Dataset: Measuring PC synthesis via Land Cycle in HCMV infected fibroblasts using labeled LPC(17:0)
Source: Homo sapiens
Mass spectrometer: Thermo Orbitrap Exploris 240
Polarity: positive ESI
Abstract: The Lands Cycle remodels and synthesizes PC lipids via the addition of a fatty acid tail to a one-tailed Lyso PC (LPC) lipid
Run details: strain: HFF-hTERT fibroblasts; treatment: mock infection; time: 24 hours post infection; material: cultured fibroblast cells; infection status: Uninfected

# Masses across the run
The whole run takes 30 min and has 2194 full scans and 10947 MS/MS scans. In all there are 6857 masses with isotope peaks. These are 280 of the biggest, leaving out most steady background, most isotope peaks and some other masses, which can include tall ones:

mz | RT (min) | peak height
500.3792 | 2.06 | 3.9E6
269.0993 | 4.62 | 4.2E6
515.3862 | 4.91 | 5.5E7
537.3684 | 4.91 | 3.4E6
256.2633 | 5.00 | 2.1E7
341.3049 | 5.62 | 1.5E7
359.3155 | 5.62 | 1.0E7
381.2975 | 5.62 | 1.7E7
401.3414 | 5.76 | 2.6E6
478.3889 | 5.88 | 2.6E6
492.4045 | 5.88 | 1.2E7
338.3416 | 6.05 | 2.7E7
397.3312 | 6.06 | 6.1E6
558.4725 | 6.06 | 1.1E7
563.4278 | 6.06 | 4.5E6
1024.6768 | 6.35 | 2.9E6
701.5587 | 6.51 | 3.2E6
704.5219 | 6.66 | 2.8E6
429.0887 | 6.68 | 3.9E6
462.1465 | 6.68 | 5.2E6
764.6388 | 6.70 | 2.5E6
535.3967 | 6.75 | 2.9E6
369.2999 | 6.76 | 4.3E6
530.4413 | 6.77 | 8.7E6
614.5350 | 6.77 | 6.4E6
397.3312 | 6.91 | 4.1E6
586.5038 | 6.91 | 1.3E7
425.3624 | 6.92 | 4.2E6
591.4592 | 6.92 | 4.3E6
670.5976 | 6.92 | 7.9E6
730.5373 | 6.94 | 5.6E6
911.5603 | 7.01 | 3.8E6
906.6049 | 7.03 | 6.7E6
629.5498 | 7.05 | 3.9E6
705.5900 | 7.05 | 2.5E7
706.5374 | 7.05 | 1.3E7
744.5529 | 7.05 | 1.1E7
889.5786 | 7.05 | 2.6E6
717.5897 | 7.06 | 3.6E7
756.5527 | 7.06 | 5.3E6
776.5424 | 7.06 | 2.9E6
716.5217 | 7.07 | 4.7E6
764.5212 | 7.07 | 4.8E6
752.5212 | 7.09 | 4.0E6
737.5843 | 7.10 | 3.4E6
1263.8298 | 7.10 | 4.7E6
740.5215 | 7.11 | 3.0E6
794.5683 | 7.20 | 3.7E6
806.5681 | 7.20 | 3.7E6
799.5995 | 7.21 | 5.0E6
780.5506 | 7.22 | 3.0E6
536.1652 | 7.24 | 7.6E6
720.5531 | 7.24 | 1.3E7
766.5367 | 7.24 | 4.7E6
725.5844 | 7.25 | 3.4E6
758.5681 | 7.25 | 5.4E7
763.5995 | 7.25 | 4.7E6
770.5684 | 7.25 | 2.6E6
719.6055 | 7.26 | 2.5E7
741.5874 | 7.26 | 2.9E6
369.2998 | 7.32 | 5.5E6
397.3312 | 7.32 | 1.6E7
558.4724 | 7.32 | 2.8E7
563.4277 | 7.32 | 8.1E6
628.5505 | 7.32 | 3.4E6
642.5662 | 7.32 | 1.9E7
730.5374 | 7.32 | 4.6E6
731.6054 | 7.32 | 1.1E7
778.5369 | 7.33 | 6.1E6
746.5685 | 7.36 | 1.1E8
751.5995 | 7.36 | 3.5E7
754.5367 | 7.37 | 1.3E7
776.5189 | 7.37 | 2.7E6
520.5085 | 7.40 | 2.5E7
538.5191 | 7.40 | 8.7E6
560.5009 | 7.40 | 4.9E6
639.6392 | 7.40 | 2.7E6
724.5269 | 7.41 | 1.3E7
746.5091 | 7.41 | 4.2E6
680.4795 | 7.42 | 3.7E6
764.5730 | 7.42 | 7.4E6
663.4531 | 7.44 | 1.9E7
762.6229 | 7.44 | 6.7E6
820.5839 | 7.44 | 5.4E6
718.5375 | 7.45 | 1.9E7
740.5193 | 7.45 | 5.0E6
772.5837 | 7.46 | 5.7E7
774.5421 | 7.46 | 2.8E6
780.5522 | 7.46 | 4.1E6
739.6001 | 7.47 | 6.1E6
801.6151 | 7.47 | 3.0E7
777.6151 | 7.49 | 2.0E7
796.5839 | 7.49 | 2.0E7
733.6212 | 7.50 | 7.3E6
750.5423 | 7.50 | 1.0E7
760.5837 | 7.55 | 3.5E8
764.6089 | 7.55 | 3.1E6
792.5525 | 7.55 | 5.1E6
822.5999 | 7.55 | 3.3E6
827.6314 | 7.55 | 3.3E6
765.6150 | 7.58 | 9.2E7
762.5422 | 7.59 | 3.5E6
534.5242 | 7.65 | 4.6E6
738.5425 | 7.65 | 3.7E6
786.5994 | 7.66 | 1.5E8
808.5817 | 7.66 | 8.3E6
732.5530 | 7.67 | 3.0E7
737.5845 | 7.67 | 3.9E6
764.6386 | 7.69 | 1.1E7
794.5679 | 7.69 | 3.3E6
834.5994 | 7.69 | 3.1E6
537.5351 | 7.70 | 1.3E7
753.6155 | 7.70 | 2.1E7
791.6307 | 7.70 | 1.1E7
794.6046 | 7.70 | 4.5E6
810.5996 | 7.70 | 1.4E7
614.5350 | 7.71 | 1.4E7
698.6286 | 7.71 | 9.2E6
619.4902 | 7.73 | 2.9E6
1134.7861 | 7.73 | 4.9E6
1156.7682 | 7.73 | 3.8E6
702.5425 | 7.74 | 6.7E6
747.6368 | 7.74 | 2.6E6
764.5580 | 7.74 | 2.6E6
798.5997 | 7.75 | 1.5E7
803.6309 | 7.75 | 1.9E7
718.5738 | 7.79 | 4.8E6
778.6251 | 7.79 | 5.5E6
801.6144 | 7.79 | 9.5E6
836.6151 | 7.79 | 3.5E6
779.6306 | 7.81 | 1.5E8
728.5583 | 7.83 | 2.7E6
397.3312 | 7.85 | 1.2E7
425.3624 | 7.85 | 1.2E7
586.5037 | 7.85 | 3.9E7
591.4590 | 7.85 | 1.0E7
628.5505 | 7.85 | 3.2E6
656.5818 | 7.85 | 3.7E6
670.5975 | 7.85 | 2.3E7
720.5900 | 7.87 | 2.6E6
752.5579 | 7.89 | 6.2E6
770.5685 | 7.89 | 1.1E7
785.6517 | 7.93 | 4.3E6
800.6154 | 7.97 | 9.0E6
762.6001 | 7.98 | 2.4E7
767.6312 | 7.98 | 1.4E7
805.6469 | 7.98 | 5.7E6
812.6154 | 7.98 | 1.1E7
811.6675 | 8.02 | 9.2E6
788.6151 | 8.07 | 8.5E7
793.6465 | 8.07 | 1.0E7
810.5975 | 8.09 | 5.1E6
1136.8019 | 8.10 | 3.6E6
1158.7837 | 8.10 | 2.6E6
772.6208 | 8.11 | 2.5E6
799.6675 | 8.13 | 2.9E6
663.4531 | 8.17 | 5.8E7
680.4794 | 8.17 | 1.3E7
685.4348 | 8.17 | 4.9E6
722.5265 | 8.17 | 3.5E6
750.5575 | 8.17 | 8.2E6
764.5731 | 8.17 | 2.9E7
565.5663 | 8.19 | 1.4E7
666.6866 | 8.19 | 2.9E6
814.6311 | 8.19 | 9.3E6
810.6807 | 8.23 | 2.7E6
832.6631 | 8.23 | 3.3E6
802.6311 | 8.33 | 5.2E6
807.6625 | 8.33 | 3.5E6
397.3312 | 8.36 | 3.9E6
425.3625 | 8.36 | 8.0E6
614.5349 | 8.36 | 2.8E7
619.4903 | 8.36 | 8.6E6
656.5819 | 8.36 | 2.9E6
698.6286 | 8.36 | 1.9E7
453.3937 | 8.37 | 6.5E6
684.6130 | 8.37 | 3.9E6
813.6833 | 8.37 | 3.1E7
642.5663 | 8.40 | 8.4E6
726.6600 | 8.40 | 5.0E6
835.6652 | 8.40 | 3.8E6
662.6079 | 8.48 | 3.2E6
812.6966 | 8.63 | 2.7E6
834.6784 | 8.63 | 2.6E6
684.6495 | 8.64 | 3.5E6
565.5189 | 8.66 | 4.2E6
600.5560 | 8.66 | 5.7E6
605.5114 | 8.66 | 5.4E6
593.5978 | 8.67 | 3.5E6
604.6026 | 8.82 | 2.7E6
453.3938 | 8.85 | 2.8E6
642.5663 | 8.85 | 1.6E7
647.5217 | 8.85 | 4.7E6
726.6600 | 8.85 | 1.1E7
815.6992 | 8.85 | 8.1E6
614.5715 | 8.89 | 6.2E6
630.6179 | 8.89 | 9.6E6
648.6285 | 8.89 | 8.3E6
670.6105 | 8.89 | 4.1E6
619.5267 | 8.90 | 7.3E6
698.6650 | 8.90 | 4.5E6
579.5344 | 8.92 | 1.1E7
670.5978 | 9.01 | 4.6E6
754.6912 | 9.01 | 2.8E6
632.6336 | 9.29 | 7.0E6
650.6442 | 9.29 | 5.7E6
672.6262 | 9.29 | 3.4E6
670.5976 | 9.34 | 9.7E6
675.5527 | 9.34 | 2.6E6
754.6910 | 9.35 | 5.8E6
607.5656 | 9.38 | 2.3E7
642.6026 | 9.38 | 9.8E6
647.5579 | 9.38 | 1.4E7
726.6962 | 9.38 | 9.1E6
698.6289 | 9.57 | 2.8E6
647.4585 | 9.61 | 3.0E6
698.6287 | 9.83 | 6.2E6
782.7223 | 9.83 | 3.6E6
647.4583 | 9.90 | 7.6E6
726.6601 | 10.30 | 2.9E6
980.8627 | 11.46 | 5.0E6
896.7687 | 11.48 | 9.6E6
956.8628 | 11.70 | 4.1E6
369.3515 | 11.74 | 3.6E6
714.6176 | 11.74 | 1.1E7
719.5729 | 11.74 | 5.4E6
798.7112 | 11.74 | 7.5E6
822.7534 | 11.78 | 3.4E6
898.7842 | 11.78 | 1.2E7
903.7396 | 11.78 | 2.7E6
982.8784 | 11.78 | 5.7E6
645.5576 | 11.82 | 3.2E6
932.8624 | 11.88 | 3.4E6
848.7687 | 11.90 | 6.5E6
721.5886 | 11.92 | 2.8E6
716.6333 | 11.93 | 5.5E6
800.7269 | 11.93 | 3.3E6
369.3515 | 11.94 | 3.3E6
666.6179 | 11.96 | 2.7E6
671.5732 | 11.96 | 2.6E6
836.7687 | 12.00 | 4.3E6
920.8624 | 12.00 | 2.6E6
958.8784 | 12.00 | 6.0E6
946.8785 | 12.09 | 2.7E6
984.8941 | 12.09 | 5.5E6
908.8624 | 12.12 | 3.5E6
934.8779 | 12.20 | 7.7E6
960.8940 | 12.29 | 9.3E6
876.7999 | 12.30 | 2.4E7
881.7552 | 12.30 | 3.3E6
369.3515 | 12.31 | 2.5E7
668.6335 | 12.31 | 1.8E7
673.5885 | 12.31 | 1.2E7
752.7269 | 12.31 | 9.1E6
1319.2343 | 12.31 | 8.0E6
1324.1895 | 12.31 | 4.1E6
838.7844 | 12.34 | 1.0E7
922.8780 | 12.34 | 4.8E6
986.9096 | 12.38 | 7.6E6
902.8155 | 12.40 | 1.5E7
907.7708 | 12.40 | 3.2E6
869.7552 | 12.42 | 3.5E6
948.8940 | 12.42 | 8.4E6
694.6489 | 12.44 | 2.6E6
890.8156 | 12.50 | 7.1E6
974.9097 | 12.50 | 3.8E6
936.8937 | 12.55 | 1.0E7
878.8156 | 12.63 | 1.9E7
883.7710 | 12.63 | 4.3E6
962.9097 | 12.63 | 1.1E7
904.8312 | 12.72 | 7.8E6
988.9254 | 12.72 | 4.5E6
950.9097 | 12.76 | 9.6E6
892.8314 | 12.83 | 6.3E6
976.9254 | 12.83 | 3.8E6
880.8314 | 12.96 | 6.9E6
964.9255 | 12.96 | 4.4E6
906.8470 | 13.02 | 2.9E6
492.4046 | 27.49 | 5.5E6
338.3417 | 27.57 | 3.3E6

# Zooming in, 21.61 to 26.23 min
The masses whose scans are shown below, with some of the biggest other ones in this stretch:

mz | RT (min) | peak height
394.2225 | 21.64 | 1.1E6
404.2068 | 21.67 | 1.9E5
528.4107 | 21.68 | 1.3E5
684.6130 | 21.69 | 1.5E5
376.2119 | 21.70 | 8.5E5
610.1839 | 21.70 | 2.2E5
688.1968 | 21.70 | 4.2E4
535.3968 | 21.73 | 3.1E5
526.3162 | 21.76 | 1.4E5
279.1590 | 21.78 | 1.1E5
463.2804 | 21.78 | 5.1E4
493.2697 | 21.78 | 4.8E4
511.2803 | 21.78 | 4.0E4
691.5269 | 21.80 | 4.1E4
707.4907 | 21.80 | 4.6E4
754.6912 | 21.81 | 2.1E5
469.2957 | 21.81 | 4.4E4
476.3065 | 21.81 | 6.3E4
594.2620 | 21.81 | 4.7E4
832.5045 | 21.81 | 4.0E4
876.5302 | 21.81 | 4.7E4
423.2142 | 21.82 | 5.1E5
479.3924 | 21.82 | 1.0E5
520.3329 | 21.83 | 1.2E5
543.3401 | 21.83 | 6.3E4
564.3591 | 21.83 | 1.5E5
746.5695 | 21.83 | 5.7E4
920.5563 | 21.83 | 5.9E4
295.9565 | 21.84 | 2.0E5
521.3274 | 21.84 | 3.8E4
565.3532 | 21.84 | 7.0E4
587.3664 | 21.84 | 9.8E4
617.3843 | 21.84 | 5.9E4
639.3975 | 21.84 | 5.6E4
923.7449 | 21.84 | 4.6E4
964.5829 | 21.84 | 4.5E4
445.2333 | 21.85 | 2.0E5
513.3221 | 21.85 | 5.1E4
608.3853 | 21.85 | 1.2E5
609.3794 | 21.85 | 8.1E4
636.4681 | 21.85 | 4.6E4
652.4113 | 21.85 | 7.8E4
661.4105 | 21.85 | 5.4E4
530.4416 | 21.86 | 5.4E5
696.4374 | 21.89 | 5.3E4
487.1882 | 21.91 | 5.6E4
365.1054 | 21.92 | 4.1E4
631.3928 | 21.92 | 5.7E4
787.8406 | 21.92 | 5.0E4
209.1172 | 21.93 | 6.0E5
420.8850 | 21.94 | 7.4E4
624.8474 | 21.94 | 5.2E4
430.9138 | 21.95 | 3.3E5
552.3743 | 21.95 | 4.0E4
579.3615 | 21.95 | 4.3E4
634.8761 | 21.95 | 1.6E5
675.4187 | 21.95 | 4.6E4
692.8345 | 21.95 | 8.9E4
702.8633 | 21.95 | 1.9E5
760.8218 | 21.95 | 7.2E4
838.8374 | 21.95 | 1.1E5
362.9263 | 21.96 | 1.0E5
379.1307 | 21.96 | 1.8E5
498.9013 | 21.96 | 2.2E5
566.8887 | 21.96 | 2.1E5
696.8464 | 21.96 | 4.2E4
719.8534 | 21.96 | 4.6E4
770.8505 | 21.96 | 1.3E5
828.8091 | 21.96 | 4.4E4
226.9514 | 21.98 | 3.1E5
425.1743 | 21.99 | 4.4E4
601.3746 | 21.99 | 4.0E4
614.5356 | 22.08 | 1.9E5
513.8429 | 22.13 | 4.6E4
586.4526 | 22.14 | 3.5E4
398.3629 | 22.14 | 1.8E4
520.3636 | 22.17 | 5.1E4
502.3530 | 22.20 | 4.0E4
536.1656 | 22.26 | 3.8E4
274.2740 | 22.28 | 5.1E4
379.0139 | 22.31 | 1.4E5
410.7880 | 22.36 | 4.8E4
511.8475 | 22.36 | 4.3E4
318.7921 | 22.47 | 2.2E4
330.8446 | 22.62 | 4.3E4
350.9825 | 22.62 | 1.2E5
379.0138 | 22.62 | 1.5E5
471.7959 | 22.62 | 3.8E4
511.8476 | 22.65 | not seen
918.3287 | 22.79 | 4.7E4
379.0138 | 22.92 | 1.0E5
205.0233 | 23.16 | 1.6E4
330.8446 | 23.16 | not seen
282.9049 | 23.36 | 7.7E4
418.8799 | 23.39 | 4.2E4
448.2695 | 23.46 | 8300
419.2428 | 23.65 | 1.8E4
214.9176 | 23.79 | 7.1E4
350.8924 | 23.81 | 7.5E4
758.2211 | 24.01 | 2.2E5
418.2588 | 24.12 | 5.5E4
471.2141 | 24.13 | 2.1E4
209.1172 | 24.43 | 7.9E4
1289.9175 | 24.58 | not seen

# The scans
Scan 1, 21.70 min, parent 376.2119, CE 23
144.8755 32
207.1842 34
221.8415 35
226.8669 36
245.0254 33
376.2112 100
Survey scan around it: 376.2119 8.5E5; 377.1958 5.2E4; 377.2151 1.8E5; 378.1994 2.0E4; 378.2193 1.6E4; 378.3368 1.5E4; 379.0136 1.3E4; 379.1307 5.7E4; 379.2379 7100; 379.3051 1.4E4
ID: Best ion formula, uncertain: C21H30NO5+. A better scan would help confirm this. Some main peaks are unassigned, so the spectrum may be mixed.

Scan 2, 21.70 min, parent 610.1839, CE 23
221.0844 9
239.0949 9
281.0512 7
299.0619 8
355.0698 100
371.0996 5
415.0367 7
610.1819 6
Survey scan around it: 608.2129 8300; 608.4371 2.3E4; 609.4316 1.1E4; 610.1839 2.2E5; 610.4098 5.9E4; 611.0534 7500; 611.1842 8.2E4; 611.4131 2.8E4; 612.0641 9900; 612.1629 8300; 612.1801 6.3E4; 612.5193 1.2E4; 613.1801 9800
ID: Reads as siloxane background ion. Confidence 0.95.

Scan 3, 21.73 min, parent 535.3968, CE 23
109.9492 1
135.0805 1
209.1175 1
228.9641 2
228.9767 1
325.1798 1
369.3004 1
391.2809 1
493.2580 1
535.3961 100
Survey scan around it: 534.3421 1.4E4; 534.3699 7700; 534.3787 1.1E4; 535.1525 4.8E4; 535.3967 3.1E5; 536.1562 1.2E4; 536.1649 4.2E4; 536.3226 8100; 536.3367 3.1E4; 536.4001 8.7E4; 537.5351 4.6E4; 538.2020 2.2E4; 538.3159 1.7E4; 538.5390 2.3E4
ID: Best ion formula, uncertain: C30H56NaO6+. This ion alone may not settle the call.

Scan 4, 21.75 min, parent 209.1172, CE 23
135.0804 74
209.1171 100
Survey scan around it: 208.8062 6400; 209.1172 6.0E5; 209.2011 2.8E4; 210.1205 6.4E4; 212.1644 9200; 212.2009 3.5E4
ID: C12H17O3+; most likely C12H16O3 as [M+H]+. No structure assigned. Confidence 0.84.
Fragment ions:
209.1171 = C12H17O3+ (precursor)
135.0804 = C9H11O+

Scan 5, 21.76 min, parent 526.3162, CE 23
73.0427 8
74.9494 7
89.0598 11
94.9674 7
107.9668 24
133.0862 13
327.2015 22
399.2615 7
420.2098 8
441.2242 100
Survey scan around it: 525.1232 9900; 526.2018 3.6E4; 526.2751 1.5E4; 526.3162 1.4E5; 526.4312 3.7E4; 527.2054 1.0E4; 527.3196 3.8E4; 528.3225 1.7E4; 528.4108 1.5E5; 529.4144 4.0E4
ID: No formula scored well. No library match.

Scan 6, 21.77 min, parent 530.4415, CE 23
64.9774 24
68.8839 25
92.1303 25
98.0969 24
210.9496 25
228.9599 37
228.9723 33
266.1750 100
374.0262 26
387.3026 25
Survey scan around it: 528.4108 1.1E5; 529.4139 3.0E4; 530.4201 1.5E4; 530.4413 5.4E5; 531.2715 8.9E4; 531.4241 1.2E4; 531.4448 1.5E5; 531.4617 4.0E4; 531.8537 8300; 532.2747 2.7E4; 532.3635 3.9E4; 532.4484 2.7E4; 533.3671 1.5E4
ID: Ion formula C30H60NO6+; adduct and structure open. A better scan would help confirm this. Some main peaks are unassigned, so the spectrum may be mixed.

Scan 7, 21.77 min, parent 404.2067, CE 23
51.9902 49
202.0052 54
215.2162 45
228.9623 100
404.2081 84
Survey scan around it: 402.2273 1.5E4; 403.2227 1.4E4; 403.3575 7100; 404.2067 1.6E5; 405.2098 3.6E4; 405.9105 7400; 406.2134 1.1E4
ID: Best ion formula, uncertain: C22H30NO6+. A better scan would help confirm this. Some main peaks are unassigned, so the spectrum may be mixed.

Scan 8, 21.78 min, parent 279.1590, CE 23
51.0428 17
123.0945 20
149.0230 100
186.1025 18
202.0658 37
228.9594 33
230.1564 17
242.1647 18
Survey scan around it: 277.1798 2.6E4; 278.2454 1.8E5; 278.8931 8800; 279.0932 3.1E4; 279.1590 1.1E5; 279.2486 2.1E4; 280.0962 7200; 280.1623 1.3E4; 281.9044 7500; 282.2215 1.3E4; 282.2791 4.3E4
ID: Best ion formula, uncertain: C16H23O4+.

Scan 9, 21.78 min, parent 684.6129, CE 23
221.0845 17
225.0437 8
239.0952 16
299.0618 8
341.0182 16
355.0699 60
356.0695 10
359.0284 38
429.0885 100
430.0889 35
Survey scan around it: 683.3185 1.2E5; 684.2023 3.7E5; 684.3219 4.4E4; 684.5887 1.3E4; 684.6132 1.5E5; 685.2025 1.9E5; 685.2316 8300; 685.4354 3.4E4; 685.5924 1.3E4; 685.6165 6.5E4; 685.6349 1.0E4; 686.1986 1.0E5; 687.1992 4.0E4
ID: Reads as siloxane background ion. Confidence 0.95. The spectrum may be mixed.

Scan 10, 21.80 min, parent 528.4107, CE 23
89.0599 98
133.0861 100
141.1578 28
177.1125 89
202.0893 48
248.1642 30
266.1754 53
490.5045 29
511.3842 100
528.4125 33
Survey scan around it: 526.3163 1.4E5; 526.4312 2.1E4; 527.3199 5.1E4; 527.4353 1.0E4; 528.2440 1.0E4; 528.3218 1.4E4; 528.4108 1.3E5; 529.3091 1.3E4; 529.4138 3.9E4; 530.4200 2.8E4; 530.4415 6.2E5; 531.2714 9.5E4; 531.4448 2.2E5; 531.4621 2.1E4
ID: Best ion formula, uncertain: C26H58NO9+. Confidence 0.71.
Fragment ions:
528.4125 = C26H58NO9+ (precursor)
511.3842 = C26H55O9+
266.1754 = C15H24NO3+
248.1642 = C15H22NO2+
177.1125 = C8H17O4+
133.0861 = C6H13O3+
89.0599 = C4H9O2+

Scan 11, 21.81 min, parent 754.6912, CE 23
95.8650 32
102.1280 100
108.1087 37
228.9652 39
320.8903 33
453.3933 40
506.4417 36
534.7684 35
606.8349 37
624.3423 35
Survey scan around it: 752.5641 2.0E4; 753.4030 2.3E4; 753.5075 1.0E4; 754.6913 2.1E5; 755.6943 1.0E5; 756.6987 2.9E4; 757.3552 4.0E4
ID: Ion formula C46H92NO6+; adduct and structure open. Some main peaks are unassigned, so the spectrum may be mixed.

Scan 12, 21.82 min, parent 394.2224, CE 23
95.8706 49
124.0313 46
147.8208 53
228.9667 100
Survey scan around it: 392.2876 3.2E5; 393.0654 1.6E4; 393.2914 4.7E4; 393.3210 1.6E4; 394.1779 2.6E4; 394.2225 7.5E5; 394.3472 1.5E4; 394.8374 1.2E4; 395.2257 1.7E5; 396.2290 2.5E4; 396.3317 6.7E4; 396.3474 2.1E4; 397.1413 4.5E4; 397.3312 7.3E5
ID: Best ion formula, uncertain: C21H32NO6+. A better scan would help confirm this.

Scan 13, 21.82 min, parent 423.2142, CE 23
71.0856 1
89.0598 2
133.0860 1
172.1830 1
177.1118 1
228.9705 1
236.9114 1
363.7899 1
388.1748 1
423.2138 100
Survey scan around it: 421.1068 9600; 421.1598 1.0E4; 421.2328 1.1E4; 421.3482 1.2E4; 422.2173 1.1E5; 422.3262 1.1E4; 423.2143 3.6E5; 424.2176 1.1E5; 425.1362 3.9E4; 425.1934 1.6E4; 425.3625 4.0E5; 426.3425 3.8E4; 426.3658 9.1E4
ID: No formula scored well. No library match.

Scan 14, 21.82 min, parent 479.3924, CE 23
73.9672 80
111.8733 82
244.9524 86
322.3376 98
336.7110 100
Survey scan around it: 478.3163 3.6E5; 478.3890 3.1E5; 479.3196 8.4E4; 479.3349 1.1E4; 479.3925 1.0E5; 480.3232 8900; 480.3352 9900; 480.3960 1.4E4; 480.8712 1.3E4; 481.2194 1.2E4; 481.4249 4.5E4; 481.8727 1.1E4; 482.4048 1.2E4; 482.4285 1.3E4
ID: Best ion formula, uncertain: C29H52NO4+. What was isolated is the M+1 isotope of that ion.

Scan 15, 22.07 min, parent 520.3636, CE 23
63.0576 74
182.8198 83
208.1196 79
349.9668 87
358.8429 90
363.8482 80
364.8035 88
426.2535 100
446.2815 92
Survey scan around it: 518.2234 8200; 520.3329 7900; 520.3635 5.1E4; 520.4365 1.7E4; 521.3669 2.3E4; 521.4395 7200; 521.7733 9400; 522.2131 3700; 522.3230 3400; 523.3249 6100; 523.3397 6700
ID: Best ion formula, uncertain: C30H50NO6+. A better scan would help confirm this. Some main peaks are unassigned, so the spectrum may be mixed.

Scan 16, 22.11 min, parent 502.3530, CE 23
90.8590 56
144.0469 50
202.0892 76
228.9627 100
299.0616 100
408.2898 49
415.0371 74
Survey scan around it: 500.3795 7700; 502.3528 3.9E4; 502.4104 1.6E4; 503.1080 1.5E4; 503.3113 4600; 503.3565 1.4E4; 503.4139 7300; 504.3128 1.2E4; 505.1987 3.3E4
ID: Reads as siloxane background ion. Confidence 0.95.

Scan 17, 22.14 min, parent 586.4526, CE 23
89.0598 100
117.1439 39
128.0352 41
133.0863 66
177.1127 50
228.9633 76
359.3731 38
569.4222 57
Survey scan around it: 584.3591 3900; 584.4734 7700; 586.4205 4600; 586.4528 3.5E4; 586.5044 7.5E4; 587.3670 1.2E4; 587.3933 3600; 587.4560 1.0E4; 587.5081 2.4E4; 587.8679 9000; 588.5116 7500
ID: Best ion formula, uncertain: C29H64NO10+. A better scan would help confirm this. The spectrum may be mixed.

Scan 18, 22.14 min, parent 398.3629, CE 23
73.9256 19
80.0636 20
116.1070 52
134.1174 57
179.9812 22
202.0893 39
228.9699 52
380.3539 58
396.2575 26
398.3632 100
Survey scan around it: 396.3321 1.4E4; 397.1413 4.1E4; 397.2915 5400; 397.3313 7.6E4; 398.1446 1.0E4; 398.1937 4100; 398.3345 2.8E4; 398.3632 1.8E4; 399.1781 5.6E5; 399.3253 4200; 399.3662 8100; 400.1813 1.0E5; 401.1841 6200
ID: Best ion formula, uncertain: C24H48NO3+. A better scan would help confirm this. The spectrum may be mixed.

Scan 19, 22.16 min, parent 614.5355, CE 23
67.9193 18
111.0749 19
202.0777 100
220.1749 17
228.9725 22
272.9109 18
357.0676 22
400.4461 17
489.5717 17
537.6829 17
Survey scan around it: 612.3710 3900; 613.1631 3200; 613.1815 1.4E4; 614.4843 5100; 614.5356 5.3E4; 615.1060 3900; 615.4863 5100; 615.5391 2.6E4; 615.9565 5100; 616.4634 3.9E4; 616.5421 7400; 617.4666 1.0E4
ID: Best ion formula, uncertain: C36H72NO6+. A better scan would help confirm this. Some main peaks are unassigned, so the spectrum may be mixed.

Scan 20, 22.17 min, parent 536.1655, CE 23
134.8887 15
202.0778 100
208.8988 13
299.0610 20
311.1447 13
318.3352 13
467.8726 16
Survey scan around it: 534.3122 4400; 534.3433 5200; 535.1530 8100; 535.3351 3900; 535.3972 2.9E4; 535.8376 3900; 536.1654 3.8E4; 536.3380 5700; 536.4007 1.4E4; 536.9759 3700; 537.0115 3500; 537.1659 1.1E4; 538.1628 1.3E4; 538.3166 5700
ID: Reads as siloxane background ion. A better scan would help confirm this. Confidence 0.93.

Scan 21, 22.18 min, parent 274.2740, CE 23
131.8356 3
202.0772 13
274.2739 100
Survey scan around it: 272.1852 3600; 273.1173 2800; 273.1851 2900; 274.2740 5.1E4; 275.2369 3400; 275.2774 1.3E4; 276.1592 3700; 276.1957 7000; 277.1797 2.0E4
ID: Best ion formula, uncertain: C16H36NO2+. A better scan would help confirm this.

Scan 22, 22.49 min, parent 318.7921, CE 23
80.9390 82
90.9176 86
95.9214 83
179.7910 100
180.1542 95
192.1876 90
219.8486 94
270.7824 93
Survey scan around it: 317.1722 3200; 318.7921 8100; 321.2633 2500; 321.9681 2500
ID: Reads as inorganic or metal-containing ion. Confidence 0.65.

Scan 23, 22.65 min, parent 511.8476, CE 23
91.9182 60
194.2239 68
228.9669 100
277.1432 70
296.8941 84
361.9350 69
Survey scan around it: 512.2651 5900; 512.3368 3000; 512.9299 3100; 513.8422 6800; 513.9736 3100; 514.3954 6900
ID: Reads as inorganic or metal-containing ion. Confidence 0.65.

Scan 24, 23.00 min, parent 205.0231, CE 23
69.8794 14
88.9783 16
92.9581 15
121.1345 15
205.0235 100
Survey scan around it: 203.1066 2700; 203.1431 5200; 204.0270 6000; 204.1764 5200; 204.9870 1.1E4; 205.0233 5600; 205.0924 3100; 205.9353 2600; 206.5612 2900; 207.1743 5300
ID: Reads as inorganic or metal-containing ion. Confidence 0.65. The spectrum may be mixed.

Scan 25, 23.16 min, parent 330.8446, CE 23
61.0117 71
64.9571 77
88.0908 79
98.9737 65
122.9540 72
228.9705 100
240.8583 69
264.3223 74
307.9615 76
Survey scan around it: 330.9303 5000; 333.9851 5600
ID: Reads as inorganic or metal-containing ion. Confidence 0.65.

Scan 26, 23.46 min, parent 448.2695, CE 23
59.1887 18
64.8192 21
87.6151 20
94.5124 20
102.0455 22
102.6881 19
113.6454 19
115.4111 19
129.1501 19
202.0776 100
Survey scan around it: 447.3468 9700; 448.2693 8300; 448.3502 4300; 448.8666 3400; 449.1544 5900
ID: Best ion formula, uncertain: C25H38NO6+. This ion alone may not settle the call. Some main peaks are unassigned, so the spectrum may be mixed.

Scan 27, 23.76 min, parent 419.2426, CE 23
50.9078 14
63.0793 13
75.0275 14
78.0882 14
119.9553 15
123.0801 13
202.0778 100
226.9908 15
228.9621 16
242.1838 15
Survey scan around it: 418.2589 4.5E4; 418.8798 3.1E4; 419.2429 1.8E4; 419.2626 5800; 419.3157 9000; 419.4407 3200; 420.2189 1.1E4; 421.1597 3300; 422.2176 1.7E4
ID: Best ion formula, uncertain: C24H35O6+. The spectrum may be mixed.

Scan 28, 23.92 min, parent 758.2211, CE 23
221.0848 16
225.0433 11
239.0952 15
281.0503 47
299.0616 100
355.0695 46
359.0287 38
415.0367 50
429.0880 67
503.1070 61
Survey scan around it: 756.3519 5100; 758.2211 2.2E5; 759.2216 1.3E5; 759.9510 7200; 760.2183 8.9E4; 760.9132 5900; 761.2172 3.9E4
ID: No formula scored well. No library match.

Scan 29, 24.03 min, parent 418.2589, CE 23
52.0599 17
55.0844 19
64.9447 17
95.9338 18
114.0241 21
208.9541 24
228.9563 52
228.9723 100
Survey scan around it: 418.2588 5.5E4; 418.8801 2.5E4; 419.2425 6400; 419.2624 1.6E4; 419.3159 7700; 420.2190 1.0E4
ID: Best ion formula, uncertain: C24H36NO5+. A better scan would help confirm this. Some main peaks are unassigned, so the spectrum may be mixed.

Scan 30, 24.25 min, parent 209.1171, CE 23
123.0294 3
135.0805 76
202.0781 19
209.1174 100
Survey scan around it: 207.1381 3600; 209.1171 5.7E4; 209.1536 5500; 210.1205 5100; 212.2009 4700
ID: Ion formula C12H17O3+; adduct and structure open. Confidence 0.92.
Fragment ions:
209.1174 = C12H17O3+ (precursor)
135.0805 = C9H11O+

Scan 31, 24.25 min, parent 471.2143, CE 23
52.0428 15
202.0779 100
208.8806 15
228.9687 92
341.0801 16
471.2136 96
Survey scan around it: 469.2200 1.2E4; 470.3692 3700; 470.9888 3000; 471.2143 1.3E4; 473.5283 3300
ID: Best ion formula, uncertain: C25H36KO6+. Confidence 0.54.
Fragment ions:
471.2136 = C25H36KO6+ (precursor)
202.0779 = C16H10+•

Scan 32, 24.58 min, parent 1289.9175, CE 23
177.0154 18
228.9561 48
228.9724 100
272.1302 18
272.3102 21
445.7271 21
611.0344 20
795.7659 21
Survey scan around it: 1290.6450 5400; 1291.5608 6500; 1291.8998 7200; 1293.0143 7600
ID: Best ion formula, uncertain: C66H121N12O13+. Confidence 0.55.
Structure candidates for C66H117N11O13 [M+NH4]+, most likely first:
C=CCOC(C)(C)CC1C(=O)NC(C(C)C)C(=O)N(C)C(CC(C)C)C(=O)NC(C)C(=O)NC(C)C(=O)N(C)C(CC(C)C)C(=O)N(C)C(CC(C)C)C(=O)N(C)C(C(C)C)C(=O)N(C)C(C(O)C(C)CC=CC)C(=O)NC(CC)C(=O)N(C)C(C)C(=O)N1C (20%)
other (80%)

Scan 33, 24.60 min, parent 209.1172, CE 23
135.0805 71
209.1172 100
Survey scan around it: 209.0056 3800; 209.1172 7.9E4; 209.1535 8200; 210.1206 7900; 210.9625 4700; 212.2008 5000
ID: Ion formula C12H17O3+; adduct and structure open. Confidence 0.97.
Fragment ions:
209.1172 = C12H17O3+ (precursor)
135.0805 = C9H11O+

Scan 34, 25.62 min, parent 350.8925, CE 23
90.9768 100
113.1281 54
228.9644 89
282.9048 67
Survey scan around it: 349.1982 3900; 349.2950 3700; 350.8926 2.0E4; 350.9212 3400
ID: Reads as inorganic or metal-containing ion. A better scan would help confirm this. Confidence 0.78.

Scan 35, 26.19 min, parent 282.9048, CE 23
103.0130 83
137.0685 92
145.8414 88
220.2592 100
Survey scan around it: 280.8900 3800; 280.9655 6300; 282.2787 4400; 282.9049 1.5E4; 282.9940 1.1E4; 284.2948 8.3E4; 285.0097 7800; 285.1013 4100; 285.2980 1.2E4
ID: Best ion formula, uncertain: C8H5KO3PS2+. A better scan would help confirm this. Some main peaks are unassigned, so the spectrum may be mixed. The spectrum may be mixed.

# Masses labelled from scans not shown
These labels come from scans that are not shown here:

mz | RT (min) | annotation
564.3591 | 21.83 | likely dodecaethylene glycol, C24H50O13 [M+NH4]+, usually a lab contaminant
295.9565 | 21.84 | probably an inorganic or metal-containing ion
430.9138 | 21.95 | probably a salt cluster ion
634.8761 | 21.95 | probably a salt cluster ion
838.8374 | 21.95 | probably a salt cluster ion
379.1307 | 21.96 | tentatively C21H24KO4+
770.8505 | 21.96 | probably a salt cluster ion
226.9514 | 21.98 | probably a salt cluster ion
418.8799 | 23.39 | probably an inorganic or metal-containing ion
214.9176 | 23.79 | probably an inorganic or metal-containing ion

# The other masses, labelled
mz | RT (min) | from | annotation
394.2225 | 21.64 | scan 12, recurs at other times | tentatively C21H32NO6+ (perhaps background, or a peak's tail)
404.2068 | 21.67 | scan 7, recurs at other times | tentatively C22H30NO6+ (the spectrum may be mixed) (perhaps background, or a peak's tail)
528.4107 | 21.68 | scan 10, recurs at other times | tentatively C26H58NO9+ (perhaps background, or a peak's tail)
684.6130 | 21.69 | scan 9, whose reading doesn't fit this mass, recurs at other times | unassigned (perhaps background, or a peak's tail)
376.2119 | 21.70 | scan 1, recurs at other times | tentatively C21H30NO5+ (the spectrum may be mixed) (perhaps background, or a peak's tail)
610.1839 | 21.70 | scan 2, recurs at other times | probably a siloxane background ion (perhaps background, or a peak's tail)
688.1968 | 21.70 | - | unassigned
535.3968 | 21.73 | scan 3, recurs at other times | tentatively C30H56NaO6+ (perhaps background, or a peak's tail)
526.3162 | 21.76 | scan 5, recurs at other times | unassigned (perhaps background, or a peak's tail)
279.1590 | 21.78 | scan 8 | tentatively C16H23O4+
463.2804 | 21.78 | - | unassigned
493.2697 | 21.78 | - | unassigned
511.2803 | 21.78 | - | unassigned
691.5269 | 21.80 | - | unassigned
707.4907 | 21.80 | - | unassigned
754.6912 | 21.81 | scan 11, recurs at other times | probably C46H92NO6+ (the spectrum may be mixed) (perhaps background, or a peak's tail)
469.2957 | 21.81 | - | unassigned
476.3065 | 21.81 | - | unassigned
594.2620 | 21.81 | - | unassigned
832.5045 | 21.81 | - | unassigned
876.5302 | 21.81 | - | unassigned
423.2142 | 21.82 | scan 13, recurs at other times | unassigned (perhaps background, or a peak's tail)
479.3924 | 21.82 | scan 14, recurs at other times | perhaps an isotope peak of C29H52NO4+ (perhaps background, or a peak's tail)
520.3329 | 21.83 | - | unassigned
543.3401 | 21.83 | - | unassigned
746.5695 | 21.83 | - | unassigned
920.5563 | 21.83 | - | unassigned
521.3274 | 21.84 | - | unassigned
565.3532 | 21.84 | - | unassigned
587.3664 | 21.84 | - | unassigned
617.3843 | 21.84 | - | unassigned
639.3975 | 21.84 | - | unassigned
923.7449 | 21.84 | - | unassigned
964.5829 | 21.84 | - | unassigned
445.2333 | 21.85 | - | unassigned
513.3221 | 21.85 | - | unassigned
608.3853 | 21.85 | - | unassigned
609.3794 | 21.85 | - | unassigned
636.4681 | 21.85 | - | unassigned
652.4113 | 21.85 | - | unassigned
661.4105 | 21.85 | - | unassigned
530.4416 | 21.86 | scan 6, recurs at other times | probably C30H60NO6+ (the spectrum may be mixed) (perhaps background, or a peak's tail)
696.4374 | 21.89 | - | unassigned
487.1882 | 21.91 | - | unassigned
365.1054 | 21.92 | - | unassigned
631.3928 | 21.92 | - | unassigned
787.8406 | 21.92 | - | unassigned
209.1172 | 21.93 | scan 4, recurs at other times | probably C12H16O3 [M+H]+ (perhaps background, or a peak's tail)
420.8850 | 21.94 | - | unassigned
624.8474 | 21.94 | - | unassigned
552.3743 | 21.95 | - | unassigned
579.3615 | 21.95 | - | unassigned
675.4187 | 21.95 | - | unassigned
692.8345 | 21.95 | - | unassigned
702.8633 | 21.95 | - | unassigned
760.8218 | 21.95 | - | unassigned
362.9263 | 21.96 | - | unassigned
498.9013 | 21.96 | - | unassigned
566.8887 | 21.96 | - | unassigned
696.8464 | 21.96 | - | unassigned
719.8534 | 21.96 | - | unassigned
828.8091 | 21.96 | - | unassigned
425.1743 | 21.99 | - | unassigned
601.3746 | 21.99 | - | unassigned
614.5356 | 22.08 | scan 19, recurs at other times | tentatively C36H72NO6+ (the spectrum may be mixed) (perhaps background, or a peak's tail)
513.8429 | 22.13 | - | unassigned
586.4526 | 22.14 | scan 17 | tentatively C29H64NO10+ (the spectrum may be mixed)
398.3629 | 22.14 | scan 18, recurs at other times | tentatively C24H48NO3+ (the spectrum may be mixed) (perhaps background, or a peak's tail)
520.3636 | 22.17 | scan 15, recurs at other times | tentatively C30H50NO6+ (the spectrum may be mixed) (perhaps background, or a peak's tail)
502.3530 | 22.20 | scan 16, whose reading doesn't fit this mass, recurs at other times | unassigned (perhaps background, or a peak's tail)
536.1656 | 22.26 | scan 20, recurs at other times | probably a siloxane background ion (perhaps background, or a peak's tail)
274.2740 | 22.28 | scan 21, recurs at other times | tentatively C16H36NO2+ (perhaps background, or a peak's tail)
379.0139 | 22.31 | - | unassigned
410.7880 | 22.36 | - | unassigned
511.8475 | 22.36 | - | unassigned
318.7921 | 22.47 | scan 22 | probably an inorganic or metal-containing ion
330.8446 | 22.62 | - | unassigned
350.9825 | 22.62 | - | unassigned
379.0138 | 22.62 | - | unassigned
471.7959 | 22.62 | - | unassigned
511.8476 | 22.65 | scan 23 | probably an inorganic or metal-containing ion (not in the survey scan, so doubtful)
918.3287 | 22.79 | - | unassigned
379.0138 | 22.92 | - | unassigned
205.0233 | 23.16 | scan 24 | probably an inorganic or metal-containing ion
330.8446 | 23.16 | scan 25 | probably an inorganic or metal-containing ion (not in the survey scan, so doubtful)
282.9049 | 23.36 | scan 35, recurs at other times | tentatively C8H5KO3PS2+ (the spectrum may be mixed) (perhaps background, or a peak's tail)
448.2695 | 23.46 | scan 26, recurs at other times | tentatively C25H38NO6+ (the spectrum may be mixed) (perhaps background, or a peak's tail)
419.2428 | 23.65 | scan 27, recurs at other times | tentatively C24H35O6+ (the spectrum may be mixed) (perhaps background, or a peak's tail)
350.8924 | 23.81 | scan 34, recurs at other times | probably an inorganic or metal-containing ion (perhaps background, or a peak's tail)
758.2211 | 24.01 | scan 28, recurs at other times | unassigned (perhaps background, or a peak's tail)
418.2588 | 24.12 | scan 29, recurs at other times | tentatively C24H36NO5+ (the spectrum may be mixed) (perhaps background, or a peak's tail)
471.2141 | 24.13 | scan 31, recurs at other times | tentatively C25H36KO6+ (perhaps background, or a peak's tail)
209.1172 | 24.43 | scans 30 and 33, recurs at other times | C12H17O3+ (perhaps background, or a peak's tail)
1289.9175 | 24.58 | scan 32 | tentatively C66H121N12O13+ (not in the survey scan, so doubtful)